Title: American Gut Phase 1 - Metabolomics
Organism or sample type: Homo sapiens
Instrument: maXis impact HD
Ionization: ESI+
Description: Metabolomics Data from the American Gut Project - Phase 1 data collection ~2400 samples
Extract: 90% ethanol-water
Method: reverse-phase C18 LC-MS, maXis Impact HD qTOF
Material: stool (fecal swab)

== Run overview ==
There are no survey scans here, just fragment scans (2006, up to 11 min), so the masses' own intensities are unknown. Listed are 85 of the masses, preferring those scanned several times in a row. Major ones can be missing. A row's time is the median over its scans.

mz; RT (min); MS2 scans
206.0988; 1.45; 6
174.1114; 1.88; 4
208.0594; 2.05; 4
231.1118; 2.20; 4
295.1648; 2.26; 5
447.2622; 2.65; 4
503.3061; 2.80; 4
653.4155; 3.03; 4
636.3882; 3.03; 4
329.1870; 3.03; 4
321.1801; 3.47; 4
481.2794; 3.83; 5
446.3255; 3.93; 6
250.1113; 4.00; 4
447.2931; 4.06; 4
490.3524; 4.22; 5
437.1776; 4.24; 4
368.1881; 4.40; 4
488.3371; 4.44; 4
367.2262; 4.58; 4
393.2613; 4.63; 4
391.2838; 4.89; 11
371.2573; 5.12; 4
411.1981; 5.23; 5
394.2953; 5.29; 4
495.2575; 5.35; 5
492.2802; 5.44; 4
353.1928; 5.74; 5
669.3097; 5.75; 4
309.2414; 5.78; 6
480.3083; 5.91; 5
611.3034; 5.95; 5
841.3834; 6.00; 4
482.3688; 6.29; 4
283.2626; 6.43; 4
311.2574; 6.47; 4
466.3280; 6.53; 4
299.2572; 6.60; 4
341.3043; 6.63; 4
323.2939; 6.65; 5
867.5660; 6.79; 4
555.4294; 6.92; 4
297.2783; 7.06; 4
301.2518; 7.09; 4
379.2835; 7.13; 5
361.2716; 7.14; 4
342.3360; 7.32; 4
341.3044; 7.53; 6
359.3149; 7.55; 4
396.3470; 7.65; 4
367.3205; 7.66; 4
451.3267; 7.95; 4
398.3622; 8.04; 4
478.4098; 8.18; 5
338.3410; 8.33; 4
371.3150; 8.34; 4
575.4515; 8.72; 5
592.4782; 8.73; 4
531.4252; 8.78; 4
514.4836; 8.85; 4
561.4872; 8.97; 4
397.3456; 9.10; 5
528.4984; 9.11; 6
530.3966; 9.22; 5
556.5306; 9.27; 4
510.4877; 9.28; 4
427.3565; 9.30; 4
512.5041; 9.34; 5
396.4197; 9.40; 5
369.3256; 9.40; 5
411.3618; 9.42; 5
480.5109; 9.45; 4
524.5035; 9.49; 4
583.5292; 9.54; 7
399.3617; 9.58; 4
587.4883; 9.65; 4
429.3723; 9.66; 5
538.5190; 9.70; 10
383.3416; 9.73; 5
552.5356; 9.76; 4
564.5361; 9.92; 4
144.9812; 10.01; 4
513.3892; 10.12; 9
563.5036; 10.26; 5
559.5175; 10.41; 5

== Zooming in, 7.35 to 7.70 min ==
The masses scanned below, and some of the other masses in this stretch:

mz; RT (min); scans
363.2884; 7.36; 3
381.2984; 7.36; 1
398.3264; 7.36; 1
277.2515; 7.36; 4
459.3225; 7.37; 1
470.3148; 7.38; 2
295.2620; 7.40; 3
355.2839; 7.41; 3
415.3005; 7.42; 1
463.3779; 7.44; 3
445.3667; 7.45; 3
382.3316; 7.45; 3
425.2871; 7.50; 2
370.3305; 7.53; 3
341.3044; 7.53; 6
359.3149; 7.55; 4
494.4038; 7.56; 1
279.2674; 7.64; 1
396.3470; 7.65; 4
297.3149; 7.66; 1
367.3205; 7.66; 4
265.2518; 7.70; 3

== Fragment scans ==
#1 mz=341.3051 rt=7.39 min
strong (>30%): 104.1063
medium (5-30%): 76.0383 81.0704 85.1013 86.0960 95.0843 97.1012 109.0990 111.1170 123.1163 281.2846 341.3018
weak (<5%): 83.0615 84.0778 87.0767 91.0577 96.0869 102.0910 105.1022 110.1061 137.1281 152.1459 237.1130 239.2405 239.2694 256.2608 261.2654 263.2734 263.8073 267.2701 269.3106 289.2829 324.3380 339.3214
Neutral losses: C2H4O2 to 281.2846. Low-mass fragments fit 123.1163 C9H15+, 111.1170 C8H15+, 104.1063 C5H14NO+, 97.1012 C7H13+, 86.0960 C5H12N+, 85.1013 C6H13+, 81.0704 C6H9+, 76.0383 C2H6NO2+.

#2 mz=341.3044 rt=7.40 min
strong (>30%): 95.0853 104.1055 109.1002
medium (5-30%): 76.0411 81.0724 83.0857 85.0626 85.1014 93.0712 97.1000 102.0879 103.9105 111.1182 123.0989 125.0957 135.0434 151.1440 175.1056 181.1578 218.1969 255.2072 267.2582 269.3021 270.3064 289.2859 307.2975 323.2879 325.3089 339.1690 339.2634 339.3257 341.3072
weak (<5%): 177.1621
Best ion formula, uncertain: C21H41O3+.

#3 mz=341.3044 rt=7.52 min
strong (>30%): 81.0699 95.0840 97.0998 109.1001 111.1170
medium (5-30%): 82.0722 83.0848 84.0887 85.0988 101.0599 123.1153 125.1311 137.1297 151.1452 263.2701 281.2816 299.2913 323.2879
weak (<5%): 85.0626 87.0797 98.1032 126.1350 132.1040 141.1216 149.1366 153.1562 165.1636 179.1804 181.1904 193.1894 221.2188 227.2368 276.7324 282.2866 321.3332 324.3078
The ion is C21H41O3+.
Annotated peaks:
299.2913: C19H39O2+
281.2816: C19H37O+
263.2701: C19H35+
125.1311: C9H17+
123.1153: C9H15+
111.1170: C8H15+
109.1001: C8H13+
101.0599: C5H9O2+
97.0998: C7H13+
95.0840: C7H11+
83.0848: C6H11+
81.0699: C6H9+

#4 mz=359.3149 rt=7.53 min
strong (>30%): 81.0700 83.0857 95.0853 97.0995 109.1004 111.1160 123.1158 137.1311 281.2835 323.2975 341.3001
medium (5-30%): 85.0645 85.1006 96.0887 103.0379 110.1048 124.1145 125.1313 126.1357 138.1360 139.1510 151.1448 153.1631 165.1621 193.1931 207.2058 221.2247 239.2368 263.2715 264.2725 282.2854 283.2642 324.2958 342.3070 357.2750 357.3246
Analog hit: 2,4-dihydroxyheptadecyl acetate | CCCCCCCCCCCCCC(O)CC(O)COC(C)=O | [M+H]+ | delta +28.0313 | +C2H4. Ion C21H43O4+, neutral C21H42O4. The formula is firmer than the structure.
Annotated peaks:
341.3001: C21H41O3+
281.2835: C19H37O+
263.2715: C19H35+
193.1931: C14H25+
165.1621: C12H21+
153.1631: C11H21+
137.1311: C10H17+
125.1313: C9H17+
123.1158: C9H15+
111.1160: C8H15+
109.1004: C8H13+
103.0379: C4H7O3+
97.0995: C7H13+
95.0853: C7H11+
85.0645: C5H9O+
83.0857: C6H11+
81.0700: C6H9+

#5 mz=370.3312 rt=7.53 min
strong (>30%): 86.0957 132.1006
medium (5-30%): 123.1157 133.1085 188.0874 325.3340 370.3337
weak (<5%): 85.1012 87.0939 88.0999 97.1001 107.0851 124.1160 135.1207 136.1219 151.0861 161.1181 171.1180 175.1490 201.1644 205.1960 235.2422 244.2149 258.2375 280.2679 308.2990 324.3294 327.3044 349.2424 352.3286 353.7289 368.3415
Ion C22H44NO3+, likely [M+H]+ of C22H43NO3; structure open. Class: Carboxylic acids and derivatives.
Possible structures for C22H43NO3 [M+H]+ (probability):
Leu-C16:0, CCCCCCCCCCCCCCCC(=O)NC(CC(C)C)C(=O)O: 0.19
something else: 0.81
Annotated peaks:
370.3337: C22H44NO3+ precursor
132.1006: C6H14NO2+
123.1157: C9H15+
86.0957: C5H12N+

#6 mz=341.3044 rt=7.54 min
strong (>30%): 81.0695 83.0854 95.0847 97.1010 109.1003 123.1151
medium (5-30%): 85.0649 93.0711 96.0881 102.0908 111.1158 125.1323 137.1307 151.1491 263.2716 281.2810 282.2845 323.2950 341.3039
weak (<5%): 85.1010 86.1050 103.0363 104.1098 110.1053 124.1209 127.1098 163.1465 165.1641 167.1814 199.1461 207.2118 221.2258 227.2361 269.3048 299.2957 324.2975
Appears at about the same time as scan 4, and together they fit one molecule, C21H42O4, as [M+H]+ there and [M+H-H2O]+ here. The ion is then C21H41O3+.
Annotated peaks:
341.3039: C21H41O3+ precursor
281.2810: C19H37O+
263.2716: C19H35+
227.2361: C15H31O+
221.2258: C16H29+
165.1641: C12H21+
137.1307: C10H17+
125.1323: C9H17+
123.1151: C9H15+
111.1158: C8H15+
109.1003: C8H13+
97.1010: C7H13+
95.0847: C7H11+
85.0649: C5H9O+
83.0854: C6H11+
81.0695: C6H9+

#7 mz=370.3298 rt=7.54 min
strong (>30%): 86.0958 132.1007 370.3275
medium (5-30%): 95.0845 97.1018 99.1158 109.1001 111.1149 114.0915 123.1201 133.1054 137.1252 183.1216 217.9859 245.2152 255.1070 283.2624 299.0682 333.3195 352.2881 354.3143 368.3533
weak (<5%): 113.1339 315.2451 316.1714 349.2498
Likely Leu-C16:0, CCCCCCCCCCCCCCCC(=O)NC(CC(C)C)C(=O)O or a close isomer (C22H43NO3, [M+H]+). Class: Carboxylic acids and derivatives.
Possible structures for C22H43NO3 [M+H]+ (probability):
Leu-C16:0, CCCCCCCCCCCCCCCC(=O)NC(CC(C)C)C(=O)O: 0.48
N-Palmitoyl isoleucine, CCCCCCCCCCCCCCCC(=O)NC(C(=O)O)C(C)CC: 0.03
something else: 0.49
Annotated peaks:
370.3275: C22H44NO3+ precursor
283.2624: C18H35O2+
132.1007: C6H14NO2+
114.0915: C6H12NO+
111.1149: C8H15+
109.1001: C8H13+
99.1158: C7H15+
97.1018: C7H13+
95.0845: C7H11+
86.0958: C5H12N+

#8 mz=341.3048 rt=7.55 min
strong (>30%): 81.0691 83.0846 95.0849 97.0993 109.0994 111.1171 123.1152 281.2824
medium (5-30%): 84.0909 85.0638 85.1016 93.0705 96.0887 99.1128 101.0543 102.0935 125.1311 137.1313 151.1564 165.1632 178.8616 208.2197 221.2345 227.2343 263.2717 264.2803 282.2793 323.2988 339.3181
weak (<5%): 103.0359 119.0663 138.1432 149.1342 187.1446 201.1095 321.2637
Comes out with scan 4, and the two masses fit one molecule, C21H42O4, as [M+H]+ there and [M+H-H2O]+ here. The ion is then C21H41O3+.
Annotated peaks:
281.2824: C19H37O+
263.2717: C19H35+
227.2343: C15H31O+
165.1632: C12H21+
137.1313: C10H17+
125.1311: C9H17+
123.1152: C9H15+
111.1171: C8H15+
109.0994: C8H13+
97.0993: C7H13+
95.0849: C7H11+
93.0705: C7H9+
85.1016: C6H13+
85.0638: C5H9O+
83.0846: C6H11+
81.0691: C6H9+

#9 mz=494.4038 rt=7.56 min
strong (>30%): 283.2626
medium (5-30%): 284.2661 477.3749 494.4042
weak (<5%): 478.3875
The ion is C26H56NO7+. Some main peaks are unassigned, so the spectrum may be mixed.

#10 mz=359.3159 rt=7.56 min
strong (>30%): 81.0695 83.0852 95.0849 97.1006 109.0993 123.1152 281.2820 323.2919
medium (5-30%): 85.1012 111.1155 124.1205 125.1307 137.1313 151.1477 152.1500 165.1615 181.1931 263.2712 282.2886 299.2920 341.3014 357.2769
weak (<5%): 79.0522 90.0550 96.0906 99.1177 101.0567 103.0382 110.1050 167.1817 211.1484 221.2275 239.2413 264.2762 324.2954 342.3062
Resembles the [M+H]+ spectrum of Avocadene 1-acetate (C=CCCCCCCCCCCCC(O)CC(O)COC(C)=O, m/z 329.2686); the precursor differs by +C2H6. Ion C21H43O4+, neutral C21H42O4. Treat the relationship as a lead only.
Annotated peaks:
341.3014: C21H41O3+
323.2919: C21H39O2+
299.2920: C19H39O2+
281.2820: C19H37O+
263.2712: C19H35+
181.1931: C13H25+
165.1615: C12H21+
151.1477: C11H19+
137.1313: C10H17+
125.1307: C9H17+
123.1152: C9H15+
111.1155: C8H15+
109.0993: C8H13+
97.1006: C7H13+
95.0849: C7H11+
83.0852: C6H11+
81.0695: C6H9+
79.0522: C6H7+

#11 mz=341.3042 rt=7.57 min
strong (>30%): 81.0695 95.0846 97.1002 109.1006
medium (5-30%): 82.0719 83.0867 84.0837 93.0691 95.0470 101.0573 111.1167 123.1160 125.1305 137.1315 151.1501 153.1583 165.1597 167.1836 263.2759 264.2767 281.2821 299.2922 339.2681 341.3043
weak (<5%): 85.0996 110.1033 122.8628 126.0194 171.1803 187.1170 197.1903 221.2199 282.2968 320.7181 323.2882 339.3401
Elutes with scan 4, and the two masses fit one molecule, C21H42O4, as [M+H]+ there and [M+H-H2O]+ here. That would make the ion C21H41O3+.
Annotated peaks:
341.3043: C21H41O3+ precursor
299.2922: C19H39O2+
281.2821: C19H37O+
137.1315: C10H17+
125.1305: C9H17+
123.1160: C9H15+
111.1167: C8H15+
109.1006: C8H13+
97.1002: C7H13+
95.0846: C7H11+
93.0691: C7H9+
85.0996: C6H13+
81.0695: C6H9+

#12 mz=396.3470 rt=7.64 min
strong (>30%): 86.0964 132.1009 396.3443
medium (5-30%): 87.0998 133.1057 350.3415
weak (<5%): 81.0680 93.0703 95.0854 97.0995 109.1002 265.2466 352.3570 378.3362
Lipid FA 18:1 amide of leucine (C24H45NO3, [M+H]+), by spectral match. (N-acyl amide).
Annotated peaks:
396.3443: C24H46NO3+ precursor
350.3415: C23H44NO+
132.1009: C6H14NO2+
109.1002: C8H13+
97.0995: C7H13+
95.0854: C7H11+
93.0703: C7H9+
86.0964: C5H12N+
81.0680: C6H9+

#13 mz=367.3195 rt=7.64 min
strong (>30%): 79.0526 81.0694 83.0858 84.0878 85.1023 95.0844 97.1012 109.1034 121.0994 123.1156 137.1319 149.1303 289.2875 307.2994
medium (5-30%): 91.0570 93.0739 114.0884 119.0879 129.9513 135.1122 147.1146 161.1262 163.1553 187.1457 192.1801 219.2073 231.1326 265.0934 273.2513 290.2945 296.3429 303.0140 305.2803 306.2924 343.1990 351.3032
Best ion formula, uncertain: C23H43O3+.
Annotated peaks:
307.2994: C21H39O+
305.2803: C21H37O+
289.2875: C21H37+
187.1457: C14H19+
149.1303: C11H17+
147.1146: C11H15+
137.1319: C10H17+
123.1156: C9H15+
121.0994: C9H13+
97.1012: C7H13+
95.0844: C7H11+
83.0858: C6H11+
81.0694: C6H9+
79.0526: C6H7+

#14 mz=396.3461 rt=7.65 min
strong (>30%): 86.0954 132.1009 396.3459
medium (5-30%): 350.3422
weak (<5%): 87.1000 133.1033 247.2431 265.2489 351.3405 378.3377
Ion C24H46NO3+, likely [M+H]+ of C24H45NO3; structure open. Class: Carboxylic acids and derivatives.
Annotated peaks:
396.3459: C24H46NO3+ precursor
350.3422: C23H44NO+
132.1009: C6H14NO2+
86.0954: C5H12N+

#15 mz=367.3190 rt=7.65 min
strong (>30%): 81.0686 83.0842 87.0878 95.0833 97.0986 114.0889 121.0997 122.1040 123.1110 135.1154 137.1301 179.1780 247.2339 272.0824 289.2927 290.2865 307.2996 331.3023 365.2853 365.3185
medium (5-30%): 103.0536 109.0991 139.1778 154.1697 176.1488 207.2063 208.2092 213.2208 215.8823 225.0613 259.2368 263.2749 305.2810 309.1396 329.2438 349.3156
Best ion formula, uncertain: C23H43O3+.

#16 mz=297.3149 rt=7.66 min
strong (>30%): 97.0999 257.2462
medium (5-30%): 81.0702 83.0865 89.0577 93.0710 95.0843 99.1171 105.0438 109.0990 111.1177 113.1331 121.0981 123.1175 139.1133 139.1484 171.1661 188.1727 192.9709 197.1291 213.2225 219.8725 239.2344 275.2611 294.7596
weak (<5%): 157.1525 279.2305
Best ion formula, uncertain: C20H41O+.

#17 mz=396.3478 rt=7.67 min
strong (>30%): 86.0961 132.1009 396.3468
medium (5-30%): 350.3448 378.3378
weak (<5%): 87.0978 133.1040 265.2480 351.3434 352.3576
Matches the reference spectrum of FA 18:1 amide of leucine: C24H45NO3, ion [M+H]+.
Annotated peaks:
396.3468: C24H46NO3+ precursor
132.1009: C6H14NO2+
86.0961: C5H12N+

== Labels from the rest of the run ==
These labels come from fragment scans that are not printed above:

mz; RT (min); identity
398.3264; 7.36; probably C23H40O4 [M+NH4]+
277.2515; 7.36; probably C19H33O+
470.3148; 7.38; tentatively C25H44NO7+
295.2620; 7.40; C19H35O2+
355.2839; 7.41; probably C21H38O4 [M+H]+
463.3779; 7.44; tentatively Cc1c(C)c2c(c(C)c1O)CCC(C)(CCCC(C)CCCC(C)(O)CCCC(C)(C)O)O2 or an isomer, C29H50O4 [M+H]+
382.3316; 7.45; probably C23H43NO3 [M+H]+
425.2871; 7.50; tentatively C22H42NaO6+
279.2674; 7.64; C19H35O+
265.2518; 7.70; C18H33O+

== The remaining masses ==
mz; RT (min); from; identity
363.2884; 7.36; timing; probably [M+H-H2O]+ of the molecule that gives 398.3264 (C23H40O4)
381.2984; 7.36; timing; probably [M+H]+ of the molecule that gives 398.3264 (C23H40O4)
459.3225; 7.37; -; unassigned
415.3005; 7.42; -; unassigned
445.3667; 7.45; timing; probably [M+H-H2O]+ of the molecule that gives 463.3779 (C29H50O4)
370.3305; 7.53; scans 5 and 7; likely Leu-C16:0 or an isomer, C22H43NO3 [M+H]+
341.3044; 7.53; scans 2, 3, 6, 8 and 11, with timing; probably [M+H-H2O]+ of the molecule that gives 359.3149 (C21H42O4)
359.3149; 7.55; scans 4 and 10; probably C21H42O4 [M+H]+
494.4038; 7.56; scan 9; probably C26H56NO7+ (the spectrum may be mixed)
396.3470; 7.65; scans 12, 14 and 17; putatively FA 18:1 amide of leucine, C24H45NO3 [M+H]+
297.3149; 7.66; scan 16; tentatively C20H41O+
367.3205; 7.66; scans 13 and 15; tentatively C23H43O3+

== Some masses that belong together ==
- At 7.36 min, 3 masses probably come from one molecule, C23H40O4: 398.3264 [M+NH4]+, 381.2984 [M+H]+ and 363.2884 [M+H-H2O]+.
- At 7.44 min, 2 masses probably come from one molecule, tentatively Cc1c(C)c2c(c(C)c1O)CCC(C)(CCCC(C)CCCC(C)(O)CCCC(C)(C)O)O2 or an isomer (C29H50O4): 463.3779 [M+H]+ and 445.3667 [M+H-H2O]+.
- At 7.55 min, 2 masses probably come from one molecule, C21H42O4: 359.3149 [M+H]+ and 341.3044 [M+H-H2O]+.